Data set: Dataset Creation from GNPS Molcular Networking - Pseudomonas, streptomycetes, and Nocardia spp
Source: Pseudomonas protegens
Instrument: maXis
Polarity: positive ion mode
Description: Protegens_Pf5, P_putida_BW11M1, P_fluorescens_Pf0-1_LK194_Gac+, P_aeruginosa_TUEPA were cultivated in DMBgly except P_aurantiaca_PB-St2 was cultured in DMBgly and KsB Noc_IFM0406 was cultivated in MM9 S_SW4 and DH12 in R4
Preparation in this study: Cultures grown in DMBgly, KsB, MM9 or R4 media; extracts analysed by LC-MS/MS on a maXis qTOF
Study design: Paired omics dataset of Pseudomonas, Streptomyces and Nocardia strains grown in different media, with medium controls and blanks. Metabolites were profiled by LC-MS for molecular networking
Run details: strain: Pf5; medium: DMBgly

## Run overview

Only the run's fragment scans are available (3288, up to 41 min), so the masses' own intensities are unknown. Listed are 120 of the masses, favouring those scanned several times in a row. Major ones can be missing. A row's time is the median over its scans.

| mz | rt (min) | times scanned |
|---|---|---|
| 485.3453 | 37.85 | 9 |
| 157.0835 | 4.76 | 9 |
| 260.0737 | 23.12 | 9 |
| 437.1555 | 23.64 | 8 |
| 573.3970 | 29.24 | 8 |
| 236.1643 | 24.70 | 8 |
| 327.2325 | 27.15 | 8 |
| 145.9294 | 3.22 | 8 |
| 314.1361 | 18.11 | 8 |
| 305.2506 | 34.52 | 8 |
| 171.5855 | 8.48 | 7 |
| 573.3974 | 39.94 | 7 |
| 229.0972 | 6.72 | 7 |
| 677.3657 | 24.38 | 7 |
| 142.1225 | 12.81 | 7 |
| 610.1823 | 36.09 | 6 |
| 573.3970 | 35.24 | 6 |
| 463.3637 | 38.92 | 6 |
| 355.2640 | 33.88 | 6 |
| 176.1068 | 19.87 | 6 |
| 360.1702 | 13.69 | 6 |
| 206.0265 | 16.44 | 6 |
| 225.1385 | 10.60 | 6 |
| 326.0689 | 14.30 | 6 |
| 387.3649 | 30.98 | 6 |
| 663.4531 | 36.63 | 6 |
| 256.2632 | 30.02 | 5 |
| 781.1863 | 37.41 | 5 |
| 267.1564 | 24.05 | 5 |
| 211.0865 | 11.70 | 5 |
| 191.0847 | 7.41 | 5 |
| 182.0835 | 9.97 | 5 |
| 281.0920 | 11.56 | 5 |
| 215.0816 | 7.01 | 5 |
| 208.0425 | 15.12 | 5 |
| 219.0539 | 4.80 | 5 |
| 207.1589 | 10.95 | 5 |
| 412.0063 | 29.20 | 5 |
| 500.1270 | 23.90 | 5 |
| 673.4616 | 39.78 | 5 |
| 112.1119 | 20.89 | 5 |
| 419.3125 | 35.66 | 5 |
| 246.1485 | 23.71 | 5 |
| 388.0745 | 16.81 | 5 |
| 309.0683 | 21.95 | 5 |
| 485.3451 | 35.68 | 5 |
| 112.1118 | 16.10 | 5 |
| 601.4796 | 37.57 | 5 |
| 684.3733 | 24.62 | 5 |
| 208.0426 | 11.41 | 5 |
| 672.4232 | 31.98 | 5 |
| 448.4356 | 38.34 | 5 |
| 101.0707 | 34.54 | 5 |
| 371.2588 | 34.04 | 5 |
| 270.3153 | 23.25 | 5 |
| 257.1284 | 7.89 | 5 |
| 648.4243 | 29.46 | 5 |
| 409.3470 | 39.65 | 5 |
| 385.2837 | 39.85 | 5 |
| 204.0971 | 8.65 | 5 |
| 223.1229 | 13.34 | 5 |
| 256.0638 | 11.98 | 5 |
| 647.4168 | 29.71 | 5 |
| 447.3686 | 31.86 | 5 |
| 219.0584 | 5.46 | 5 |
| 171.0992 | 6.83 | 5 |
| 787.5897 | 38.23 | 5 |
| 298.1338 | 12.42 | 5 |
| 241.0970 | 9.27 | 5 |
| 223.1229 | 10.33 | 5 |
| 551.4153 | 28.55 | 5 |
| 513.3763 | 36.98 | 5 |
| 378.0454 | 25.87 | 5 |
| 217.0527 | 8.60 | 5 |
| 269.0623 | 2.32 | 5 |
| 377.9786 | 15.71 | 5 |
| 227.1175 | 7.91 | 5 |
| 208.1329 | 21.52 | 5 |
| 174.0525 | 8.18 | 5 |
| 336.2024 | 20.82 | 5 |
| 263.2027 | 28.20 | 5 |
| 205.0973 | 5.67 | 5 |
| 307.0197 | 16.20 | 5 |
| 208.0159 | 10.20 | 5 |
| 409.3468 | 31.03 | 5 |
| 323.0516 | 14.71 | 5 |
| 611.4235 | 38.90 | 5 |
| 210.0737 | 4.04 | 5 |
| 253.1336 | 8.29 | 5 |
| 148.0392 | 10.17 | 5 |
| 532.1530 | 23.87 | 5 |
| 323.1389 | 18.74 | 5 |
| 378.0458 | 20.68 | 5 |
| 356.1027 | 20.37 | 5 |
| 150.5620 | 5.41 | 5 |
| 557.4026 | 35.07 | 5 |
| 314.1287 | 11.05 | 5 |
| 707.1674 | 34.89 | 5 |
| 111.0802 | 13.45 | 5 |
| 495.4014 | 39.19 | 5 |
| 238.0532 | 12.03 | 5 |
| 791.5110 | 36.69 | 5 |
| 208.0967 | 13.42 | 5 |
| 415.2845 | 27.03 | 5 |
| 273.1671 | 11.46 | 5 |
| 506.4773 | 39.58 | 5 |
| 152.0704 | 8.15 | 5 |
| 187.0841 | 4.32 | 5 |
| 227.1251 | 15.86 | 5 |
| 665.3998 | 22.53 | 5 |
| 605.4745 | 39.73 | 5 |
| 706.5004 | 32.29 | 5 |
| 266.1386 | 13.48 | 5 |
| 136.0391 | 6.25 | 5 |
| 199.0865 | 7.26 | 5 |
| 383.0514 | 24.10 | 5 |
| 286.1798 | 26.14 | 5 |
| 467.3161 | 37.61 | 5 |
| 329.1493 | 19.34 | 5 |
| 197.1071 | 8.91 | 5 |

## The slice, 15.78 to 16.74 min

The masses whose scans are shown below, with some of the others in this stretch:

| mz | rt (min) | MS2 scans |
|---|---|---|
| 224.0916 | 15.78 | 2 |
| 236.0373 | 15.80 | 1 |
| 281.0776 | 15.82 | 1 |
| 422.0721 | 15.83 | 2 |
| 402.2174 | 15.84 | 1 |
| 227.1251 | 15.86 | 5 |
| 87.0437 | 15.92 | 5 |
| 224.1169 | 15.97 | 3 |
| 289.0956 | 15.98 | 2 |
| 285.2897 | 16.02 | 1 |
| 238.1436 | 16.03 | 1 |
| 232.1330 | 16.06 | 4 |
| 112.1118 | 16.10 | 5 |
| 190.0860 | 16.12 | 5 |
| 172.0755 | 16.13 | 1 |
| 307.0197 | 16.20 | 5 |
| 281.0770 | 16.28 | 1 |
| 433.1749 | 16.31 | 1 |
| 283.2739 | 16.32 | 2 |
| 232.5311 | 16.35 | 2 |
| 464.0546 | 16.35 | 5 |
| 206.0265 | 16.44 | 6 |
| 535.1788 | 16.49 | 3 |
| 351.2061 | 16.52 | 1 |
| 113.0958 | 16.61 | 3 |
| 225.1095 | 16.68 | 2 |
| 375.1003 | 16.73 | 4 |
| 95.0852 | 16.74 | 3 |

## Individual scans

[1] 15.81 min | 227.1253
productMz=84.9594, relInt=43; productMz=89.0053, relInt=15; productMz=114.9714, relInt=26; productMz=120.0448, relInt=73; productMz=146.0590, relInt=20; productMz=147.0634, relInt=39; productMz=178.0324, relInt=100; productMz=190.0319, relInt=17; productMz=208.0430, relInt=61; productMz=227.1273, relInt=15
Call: Best ion formula, uncertain: C10H20NaO4+. A better scan would help confirm this. Much of the strong signal is not assigned to this ion.

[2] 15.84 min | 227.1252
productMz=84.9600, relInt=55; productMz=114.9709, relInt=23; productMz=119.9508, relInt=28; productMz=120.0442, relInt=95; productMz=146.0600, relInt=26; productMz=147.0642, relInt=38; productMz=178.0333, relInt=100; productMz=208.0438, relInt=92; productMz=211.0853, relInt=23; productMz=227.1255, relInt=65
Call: Best ion formula, uncertain: C10H20NaO4+. A better scan would help confirm this. Much of the strong signal is not assigned to this ion.

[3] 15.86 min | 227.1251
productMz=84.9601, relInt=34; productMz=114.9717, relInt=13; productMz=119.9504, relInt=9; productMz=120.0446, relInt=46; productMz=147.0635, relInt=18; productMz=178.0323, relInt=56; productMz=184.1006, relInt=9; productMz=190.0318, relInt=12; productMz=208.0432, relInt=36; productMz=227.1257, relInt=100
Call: Best ion formula, uncertain: C10H20NaO4+. A better scan would help confirm this. Much of the strong signal is not assigned to this ion.

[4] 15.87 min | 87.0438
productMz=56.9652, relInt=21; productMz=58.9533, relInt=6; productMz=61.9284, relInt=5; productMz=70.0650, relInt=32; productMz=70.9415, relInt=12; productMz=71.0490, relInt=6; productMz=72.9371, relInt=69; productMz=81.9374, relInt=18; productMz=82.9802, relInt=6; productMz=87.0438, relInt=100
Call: Low-mass fragments fit 71.0490 C4H7O+.

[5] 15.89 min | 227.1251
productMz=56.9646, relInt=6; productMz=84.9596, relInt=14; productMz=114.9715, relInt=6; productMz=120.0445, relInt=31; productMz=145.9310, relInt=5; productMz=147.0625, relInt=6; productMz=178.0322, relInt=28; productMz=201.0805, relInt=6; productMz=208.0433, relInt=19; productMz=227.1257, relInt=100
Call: Best ion formula, uncertain: C10H20NaO4+. A better scan would help confirm this.

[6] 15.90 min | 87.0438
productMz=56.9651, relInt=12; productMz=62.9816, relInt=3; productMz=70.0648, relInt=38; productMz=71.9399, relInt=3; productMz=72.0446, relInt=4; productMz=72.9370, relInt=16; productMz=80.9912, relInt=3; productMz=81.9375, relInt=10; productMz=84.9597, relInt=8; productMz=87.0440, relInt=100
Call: No annotation.

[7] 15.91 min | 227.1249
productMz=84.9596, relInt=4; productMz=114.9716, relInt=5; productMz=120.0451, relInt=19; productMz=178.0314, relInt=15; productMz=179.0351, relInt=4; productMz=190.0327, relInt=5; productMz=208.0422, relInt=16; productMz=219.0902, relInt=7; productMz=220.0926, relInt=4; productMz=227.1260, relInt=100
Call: Best ion formula, uncertain: C10H20NaO4+. A better scan would help confirm this.

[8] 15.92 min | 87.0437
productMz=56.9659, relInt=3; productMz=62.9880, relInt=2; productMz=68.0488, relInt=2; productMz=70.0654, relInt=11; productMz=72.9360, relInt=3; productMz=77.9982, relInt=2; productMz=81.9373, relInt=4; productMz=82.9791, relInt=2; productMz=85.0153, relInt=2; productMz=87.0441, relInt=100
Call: Not annotated.

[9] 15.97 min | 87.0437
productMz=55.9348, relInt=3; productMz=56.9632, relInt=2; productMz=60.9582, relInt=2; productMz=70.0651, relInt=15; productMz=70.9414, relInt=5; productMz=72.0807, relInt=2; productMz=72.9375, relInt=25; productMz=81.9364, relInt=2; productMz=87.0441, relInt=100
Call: No annotation.

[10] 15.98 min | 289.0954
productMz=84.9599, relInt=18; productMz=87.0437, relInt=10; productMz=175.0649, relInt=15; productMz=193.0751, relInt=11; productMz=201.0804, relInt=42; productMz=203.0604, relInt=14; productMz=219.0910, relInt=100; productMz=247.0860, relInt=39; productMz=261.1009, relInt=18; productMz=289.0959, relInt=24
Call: Likely calcium adduct ion: CaC11H21O6+. Confidence 0.55.

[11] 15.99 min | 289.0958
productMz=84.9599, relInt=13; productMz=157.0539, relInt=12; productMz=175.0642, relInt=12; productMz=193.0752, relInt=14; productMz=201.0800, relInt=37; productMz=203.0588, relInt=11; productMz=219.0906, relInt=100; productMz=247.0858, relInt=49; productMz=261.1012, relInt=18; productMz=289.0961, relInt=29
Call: Likely calcium adduct ion: CaC11H21O6+. Confidence 0.55.

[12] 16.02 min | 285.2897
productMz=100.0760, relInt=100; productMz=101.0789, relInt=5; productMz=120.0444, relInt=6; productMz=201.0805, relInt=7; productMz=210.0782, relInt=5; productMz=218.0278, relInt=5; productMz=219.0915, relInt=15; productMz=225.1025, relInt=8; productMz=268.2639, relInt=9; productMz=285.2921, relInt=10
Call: Ranked ion formulas (unconfirmed): C17H37N2O+ 0.78. The first would be C17H36N2O as [M+H]+. Assuming C17H37N2O+: assigned product ions: 268.2639 C17H34NO+, 100.0760 C5H10NO+.

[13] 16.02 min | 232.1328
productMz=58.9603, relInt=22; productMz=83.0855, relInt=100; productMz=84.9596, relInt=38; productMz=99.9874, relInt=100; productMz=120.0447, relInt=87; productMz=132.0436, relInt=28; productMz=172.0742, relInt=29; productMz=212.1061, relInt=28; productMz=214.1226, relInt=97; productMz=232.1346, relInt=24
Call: The ion is C14H18NO2+. Confidence 0.99.
Peaks: m/z 83.0855 C6H11+; m/z 120.0447 C7H6NO+; m/z 132.0436 C8H6NO+; m/z 214.1226 C14H16NO+ loss of H2O; m/z 232.1346 precursor

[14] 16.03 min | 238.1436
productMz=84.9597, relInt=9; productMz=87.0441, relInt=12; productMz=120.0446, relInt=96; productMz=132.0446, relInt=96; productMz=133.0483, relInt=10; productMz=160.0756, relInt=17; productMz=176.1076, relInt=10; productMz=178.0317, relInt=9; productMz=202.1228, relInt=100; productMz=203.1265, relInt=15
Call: Best ion formula, uncertain: C13H20NO3+. Confidence 0.87. Class: Benzene and substituted derivatives.
Peaks: m/z 87.0441 C4H7O2+; m/z 120.0446 C7H6NO+; m/z 160.0756 C10H10NO+; m/z 176.1076 C11H14NO+ loss of C2H6O2; m/z 202.1228 C13H16NO+ loss of 2 H2O

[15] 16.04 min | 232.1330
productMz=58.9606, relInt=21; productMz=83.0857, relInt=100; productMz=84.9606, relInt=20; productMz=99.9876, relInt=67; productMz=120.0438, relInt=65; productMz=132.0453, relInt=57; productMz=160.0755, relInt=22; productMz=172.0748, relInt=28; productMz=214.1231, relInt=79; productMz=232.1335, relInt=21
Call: The ion is C14H18NO2+. Confidence 0.99.
Peaks: m/z 83.0857 C6H11+; m/z 120.0438 C7H6NO+; m/z 132.0453 C8H6NO+; m/z 160.0755 C10H10NO+ loss of C4H8O; m/z 214.1231 C14H16NO+ loss of H2O; m/z 232.1335 precursor

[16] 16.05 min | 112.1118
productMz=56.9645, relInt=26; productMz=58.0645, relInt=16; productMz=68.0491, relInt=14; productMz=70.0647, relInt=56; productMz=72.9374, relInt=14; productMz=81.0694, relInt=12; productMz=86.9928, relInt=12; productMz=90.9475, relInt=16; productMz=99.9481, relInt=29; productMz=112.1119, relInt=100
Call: Likely formula C7H13N ([M+H]+, ion C7H14N+).

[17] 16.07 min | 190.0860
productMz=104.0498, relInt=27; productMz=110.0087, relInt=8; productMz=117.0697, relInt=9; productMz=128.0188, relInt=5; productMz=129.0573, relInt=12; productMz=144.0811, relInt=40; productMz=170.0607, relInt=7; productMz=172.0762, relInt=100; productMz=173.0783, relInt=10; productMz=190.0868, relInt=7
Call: Likely formula C11H11NO2 ([M+H]+, ion C11H12NO2+). Confidence 0.96.
Peaks: m/z 104.0498 C7H6N+ loss of C4H6O2; m/z 117.0697 C9H9+ loss of C2H3NO2; m/z 129.0573 C9H7N+•; m/z 144.0811 C10H10N+ loss of CH2O2; m/z 172.0762 C11H10NO+ loss of H2O; m/z 190.0868 precursor

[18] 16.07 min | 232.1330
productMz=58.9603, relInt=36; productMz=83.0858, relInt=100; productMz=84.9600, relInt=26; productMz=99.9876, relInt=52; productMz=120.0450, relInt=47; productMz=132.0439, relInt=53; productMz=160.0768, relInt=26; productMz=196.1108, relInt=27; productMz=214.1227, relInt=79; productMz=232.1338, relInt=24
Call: Likely formula C14H17NO2 ([M+H]+, ion C14H18NO2+). Confidence 0.83.
Peaks: m/z 83.0858 C6H11+; m/z 120.0450 C7H6NO+; m/z 132.0439 C8H6NO+; m/z 160.0768 C10H10NO+ loss of C4H8O; m/z 214.1227 C14H16NO+ loss of H2O; m/z 232.1338 precursor

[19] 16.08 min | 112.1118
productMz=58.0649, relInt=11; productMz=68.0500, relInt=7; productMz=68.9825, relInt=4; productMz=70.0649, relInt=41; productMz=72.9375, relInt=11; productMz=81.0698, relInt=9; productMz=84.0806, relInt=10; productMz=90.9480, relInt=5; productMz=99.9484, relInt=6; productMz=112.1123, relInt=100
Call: Likely formula C7H13N ([M+H]+, ion C7H14N+). Confidence 0.84.
Peaks: m/z 58.0649 C3H8N+ loss of C4H6; m/z 68.0500 C4H6N+ loss of C3H8; m/z 70.0649 C4H8N+ loss of C3H6; m/z 81.0698 C6H9+ loss of CH5N; m/z 84.0806 C5H10N+ loss of C2H4; m/z 112.1123 precursor

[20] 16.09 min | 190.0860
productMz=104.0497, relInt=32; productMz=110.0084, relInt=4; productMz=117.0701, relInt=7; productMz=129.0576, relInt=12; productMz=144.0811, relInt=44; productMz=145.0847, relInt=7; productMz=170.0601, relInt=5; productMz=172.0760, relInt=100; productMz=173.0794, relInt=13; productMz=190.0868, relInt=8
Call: Likely formula C11H11NO2 ([M+H]+, ion C11H12NO2+). Confidence 0.97.
Peaks: m/z 104.0497 C7H6N+ loss of C4H6O2; m/z 117.0701 C9H9+ loss of C2H3NO2; m/z 129.0576 C9H7N+•; m/z 144.0811 C10H10N+ loss of CH2O2; m/z 172.0760 C11H10NO+ loss of H2O; m/z 190.0868 precursor

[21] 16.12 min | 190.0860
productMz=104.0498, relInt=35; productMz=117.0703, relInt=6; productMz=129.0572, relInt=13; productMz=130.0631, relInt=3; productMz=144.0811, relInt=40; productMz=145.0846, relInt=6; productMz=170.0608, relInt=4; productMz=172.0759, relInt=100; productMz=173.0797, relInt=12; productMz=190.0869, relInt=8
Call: Likely formula C11H11NO2 ([M+H]+, ion C11H12NO2+). Confidence 0.97.
Peaks: m/z 104.0498 C7H6N+ loss of C4H6O2; m/z 117.0703 C9H9+ loss of C2H3NO2; m/z 129.0572 C9H7N+•; m/z 144.0811 C10H10N+ loss of CH2O2; m/z 172.0759 C11H10NO+ loss of H2O; m/z 190.0869 precursor

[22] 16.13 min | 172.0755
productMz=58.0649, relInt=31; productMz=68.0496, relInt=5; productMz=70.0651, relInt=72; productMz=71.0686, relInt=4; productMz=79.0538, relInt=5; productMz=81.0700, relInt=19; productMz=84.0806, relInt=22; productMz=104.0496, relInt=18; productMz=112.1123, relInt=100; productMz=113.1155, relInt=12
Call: The ion is C11H10NO+. Another ion of the same compound would help confirm this.

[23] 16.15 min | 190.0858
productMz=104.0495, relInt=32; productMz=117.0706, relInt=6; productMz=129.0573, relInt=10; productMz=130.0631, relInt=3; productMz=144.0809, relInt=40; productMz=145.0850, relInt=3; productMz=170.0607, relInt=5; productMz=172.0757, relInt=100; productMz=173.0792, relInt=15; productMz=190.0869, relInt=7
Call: Likely formula C11H11NO2 ([M+H]+, ion C11H12NO2+). Confidence 0.97.
Peaks: m/z 104.0495 C7H6N+ loss of C4H6O2; m/z 117.0706 C9H9+ loss of C2H3NO2; m/z 129.0573 C9H7N+•; m/z 144.0809 C10H10N+ loss of CH2O2; m/z 172.0757 C11H10NO+ loss of H2O; m/z 190.0869 precursor

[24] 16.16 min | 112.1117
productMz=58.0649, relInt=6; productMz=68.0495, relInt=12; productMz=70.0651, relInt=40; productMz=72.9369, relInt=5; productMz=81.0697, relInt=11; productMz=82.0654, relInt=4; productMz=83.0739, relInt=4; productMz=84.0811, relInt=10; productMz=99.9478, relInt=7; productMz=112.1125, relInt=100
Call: Likely formula C7H13N ([M+H]+, ion C7H14N+). Confidence 0.85.
Peaks: m/z 58.0649 C3H8N+ loss of C4H6; m/z 68.0495 C4H6N+ loss of C3H8; m/z 70.0651 C4H8N+ loss of C3H6; m/z 81.0697 C6H9+ loss of CH5N; m/z 82.0654 C5H8N+ loss of C2H6; m/z 84.0811 C5H10N+ loss of C2H4; m/z 112.1125 precursor

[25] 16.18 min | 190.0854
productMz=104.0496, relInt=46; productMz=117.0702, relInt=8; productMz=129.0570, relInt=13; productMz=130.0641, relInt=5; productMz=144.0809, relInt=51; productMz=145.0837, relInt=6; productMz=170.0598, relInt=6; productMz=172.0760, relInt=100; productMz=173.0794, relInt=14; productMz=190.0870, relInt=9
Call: Likely formula C11H11NO2 ([M+H]+, ion C11H12NO2+). Confidence 0.97.
Peaks: m/z 104.0496 C7H6N+ loss of C4H6O2; m/z 117.0702 C9H9+ loss of C2H3NO2; m/z 129.0570 C9H7N+•; m/z 144.0809 C10H10N+ loss of CH2O2; m/z 172.0760 C11H10NO+ loss of H2O; m/z 190.0870 precursor

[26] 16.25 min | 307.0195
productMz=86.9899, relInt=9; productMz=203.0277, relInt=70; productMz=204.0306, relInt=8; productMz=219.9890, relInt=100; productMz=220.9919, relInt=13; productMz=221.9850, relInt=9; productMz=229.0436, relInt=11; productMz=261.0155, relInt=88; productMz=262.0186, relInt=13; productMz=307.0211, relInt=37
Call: Tentatively O=C(O)C1CSC(c2csc(-c3ccccc3O)n2)=N1 (C13H10N2O3S2, [M+H]+). Confidence 0.53. Class: Carboxylic acids and derivatives.
Structure candidates for C13H10N2O3S2 [M+H]+, most likely first: O=C(O)C1CSC(c2csc(-c3ccccc3O)n2)=N1: 0.53; C=COc1ccc2nc(C3=NC(C(=O)O)CS3)sc2c1: 0.06; O=C(O)C1CSC(C=Cc2nc3ccc(O)cc3s2)=N1: 0.03; something else: 0.38
Peaks: m/z 86.9899 C3H3OS+; m/z 203.0277 C10H7N2OS+; m/z 219.9890 C10H6NOS2+ loss of C3H5NO2; m/z 229.0436 C12H9N2OS+ loss of CH2O2S; m/z 261.0155 C12H9N2OS2+ loss of CH2O2; m/z 307.0211 precursor

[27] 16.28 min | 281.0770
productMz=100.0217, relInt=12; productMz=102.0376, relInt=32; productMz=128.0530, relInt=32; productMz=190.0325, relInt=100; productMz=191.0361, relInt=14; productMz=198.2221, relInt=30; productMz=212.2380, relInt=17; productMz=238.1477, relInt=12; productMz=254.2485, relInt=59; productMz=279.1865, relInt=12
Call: Likely formula C13H16N2OS2 ([M+H]+, ion C13H17N2OS2+). Confidence 0.86.
Structure candidates for C13H16N2OS2 [M+H]+, most likely first: CN1CCSC1C1CSC(c2ccccc2O)=N1: 0.28; CC1CSC(C2CSC(c3ccccc3O)=N2)N1 (in silico): 0.03; something else: 0.69
Peaks: m/z 100.0217 C4H6NS+; m/z 102.0376 C4H8NS+; m/z 128.0530 C6H10NS+; m/z 190.0325 C10H8NOS+ loss of C3H9NS

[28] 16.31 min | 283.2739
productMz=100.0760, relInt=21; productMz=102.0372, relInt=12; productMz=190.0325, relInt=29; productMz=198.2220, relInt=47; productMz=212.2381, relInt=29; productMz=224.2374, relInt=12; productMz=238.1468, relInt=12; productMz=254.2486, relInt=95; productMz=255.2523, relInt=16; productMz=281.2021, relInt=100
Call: Likely formula C17H34N2O ([M+H]+, ion C17H35N2O+). Confidence 0.82.
Peaks: m/z 100.0760 C5H10NO+; m/z 198.2220 C13H28N+ loss of C4H7NO; m/z 212.2381 C14H30N+ loss of C3H5NO; m/z 224.2374 C15H30N+ loss of C2H5NO; m/z 254.2486 C16H32NO+ loss of CH3N

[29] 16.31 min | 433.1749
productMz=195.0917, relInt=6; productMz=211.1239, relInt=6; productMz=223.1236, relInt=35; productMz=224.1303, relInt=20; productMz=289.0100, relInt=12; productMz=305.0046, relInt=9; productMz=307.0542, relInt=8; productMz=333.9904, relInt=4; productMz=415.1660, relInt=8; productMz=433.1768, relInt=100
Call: Best ion formula, uncertain: C25H25N2O5+. Confidence 0.79.
Peaks: m/z 195.0917 C13H11N2+; m/z 211.1239 C14H15N2+; m/z 223.1236 C15H15N2+; m/z 224.1303 C15H16N2+•; m/z 415.1660 C25H23N2O4+ loss of H2O; m/z 433.1768 precursor

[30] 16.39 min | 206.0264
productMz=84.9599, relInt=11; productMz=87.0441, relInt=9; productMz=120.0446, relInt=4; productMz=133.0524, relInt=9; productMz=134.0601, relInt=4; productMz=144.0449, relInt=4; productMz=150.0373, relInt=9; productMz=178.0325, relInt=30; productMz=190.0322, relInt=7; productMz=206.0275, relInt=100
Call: Likely formula C10H7NO2S ([M+H]+, ion C10H8NO2S+). Confidence 0.91.
Peaks: m/z 120.0446 C7H6NO+ loss of C3H2OS; m/z 133.0524 C8H7NO+•; m/z 134.0601 C8H8NO+ loss of C2OS; m/z 144.0449 C9H6NO+ loss of CH2OS; m/z 150.0373 C8H8NS+ loss of C2O2; m/z 178.0325 C9H8NOS+ loss of CO; m/z 206.0275 precursor

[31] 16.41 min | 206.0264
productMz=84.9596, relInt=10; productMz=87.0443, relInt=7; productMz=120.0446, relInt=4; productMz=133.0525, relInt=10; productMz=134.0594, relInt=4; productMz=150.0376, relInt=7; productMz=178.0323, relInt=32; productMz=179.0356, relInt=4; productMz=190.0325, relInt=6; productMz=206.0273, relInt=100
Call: The ion is C10H8NO2S+. Confidence 0.93.
Peaks: m/z 120.0446 C7H6NO+ loss of C3H2OS; m/z 133.0525 C8H7NO+•; m/z 134.0594 C8H8NO+ loss of C2OS; m/z 150.0376 C8H8NS+ loss of C2O2; m/z 178.0323 C9H8NOS+ loss of CO; m/z 206.0273 precursor

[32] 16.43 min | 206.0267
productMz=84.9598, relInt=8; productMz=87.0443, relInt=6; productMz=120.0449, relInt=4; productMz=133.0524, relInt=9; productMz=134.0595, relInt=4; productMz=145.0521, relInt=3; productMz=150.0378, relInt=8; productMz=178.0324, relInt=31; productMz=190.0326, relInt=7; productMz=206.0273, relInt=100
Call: Likely formula C10H7NO2S ([M+H]+, ion C10H8NO2S+). Confidence 0.91.
Peaks: m/z 120.0449 C7H6NO+ loss of C3H2OS; m/z 133.0524 C8H7NO+•; m/z 134.0595 C8H8NO+ loss of C2OS; m/z 145.0521 C9H7NO+•; m/z 150.0378 C8H8NS+ loss of C2O2; m/z 178.0324 C9H8NOS+ loss of CO; m/z 206.0273 precursor

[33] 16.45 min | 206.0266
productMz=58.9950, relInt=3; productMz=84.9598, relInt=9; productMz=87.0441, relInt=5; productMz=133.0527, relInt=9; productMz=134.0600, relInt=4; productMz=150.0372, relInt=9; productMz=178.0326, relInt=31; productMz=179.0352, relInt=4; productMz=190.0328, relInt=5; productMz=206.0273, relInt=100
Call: Likely formula C10H7NO2S ([M+H]+, ion C10H8NO2S+). Confidence 0.91.
Peaks: m/z 58.9950 C2H3S+; m/z 133.0527 C8H7NO+•; m/z 134.0600 C8H8NO+ loss of C2OS; m/z 150.0372 C8H8NS+ loss of C2O2; m/z 178.0326 C9H8NOS+ loss of CO; m/z 206.0273 precursor

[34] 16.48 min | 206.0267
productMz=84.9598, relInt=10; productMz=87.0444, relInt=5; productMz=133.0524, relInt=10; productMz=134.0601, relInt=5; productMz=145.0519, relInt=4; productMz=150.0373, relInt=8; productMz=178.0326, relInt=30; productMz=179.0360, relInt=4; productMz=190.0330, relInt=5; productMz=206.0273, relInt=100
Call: Likely formula C10H7NO2S ([M+H]+, ion C10H8NO2S+). Confidence 0.91.
Peaks: m/z 133.0524 C8H7NO+•; m/z 134.0601 C8H8NO+ loss of C2OS; m/z 145.0519 C9H7NO+•; m/z 150.0373 C8H8NS+ loss of C2O2; m/z 178.0326 C9H8NOS+ loss of CO; m/z 206.0273 precursor

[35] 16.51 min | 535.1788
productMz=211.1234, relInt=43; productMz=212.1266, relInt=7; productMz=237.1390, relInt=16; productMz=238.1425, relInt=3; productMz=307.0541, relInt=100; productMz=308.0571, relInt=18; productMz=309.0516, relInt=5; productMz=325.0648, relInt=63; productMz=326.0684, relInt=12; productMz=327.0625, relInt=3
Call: Likely formula C31H26N4O3S ([M+H]+, ion C31H27N4O3S+). Confidence 0.90.

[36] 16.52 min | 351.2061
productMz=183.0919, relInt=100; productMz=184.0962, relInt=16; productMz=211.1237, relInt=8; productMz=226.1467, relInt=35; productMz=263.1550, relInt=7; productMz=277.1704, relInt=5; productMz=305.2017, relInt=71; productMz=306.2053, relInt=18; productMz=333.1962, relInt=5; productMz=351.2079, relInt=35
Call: Likely formula C22H26N2O2 ([M+H]+, ion C22H27N2O2+). Confidence 0.99.
Peaks: m/z 183.0919 C12H11N2+; m/z 211.1237 C14H15N2+; m/z 226.1467 C15H18N2+•; m/z 263.1550 C18H19N2+ loss of C4H8O2; m/z 277.1704 C19H21N2+ loss of C3H6O2; m/z 305.2017 C21H25N2+ loss of CH2O2; m/z 333.1962 C22H25N2O+ loss of H2O; m/z 351.2079 precursor

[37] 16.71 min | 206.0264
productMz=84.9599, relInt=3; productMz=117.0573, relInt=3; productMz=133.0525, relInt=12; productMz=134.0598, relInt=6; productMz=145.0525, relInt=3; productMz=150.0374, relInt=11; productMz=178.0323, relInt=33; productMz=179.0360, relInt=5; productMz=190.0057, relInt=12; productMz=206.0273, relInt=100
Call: Likely formula C10H7NO2S ([M+H]+, ion C10H8NO2S+). Confidence 0.89.
Peaks: m/z 133.0525 C8H7NO+•; m/z 134.0598 C8H8NO+ loss of C2OS; m/z 145.0525 C9H7NO+•; m/z 150.0374 C8H8NS+ loss of C2O2; m/z 178.0323 C9H8NOS+ loss of CO; m/z 206.0273 precursor

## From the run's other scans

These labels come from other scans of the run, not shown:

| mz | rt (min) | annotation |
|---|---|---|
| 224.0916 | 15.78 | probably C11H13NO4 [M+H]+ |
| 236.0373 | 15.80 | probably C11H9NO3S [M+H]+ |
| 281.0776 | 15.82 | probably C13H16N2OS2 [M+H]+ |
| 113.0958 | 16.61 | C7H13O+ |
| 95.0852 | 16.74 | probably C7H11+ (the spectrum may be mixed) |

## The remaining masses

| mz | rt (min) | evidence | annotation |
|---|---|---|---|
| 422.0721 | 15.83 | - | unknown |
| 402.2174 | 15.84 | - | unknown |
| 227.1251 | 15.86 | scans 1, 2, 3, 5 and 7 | tentatively C10H20NaO4+ (the spectrum may be mixed) |
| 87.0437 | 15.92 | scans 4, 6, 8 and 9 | unknown |
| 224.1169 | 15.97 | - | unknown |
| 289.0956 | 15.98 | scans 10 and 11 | probably a calcium adduct ion |
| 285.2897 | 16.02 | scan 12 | unknown |
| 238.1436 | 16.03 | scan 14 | tentatively C13H20NO3+ |
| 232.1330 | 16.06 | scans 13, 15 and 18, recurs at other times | probably C14H17NO2 [M+H]+ (perhaps background, or a peak's tail) |
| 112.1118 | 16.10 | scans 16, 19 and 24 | probably C7H13N [M+H]+ |
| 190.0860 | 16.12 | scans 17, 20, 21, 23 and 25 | probably C11H11NO2 [M+H]+ |
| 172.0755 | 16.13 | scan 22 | probably C11H10NO+ |
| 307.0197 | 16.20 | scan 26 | tentatively O=C(O)C1CSC(c2csc(-c3ccccc3O)n2)=N1, C13H10N2O3S2 [M+H]+ |
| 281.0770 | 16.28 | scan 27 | probably C13H16N2OS2 [M+H]+ |
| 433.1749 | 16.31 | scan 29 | tentatively C25H25N2O5+ |
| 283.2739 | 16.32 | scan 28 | probably C17H34N2O [M+H]+ |
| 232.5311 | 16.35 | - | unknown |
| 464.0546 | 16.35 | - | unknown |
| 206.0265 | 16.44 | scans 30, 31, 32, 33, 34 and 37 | probably C10H7NO2S [M+H]+ |
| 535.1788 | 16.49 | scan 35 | probably C31H26N4O3S [M+H]+ |
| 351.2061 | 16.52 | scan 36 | probably C22H26N2O2 [M+H]+ |
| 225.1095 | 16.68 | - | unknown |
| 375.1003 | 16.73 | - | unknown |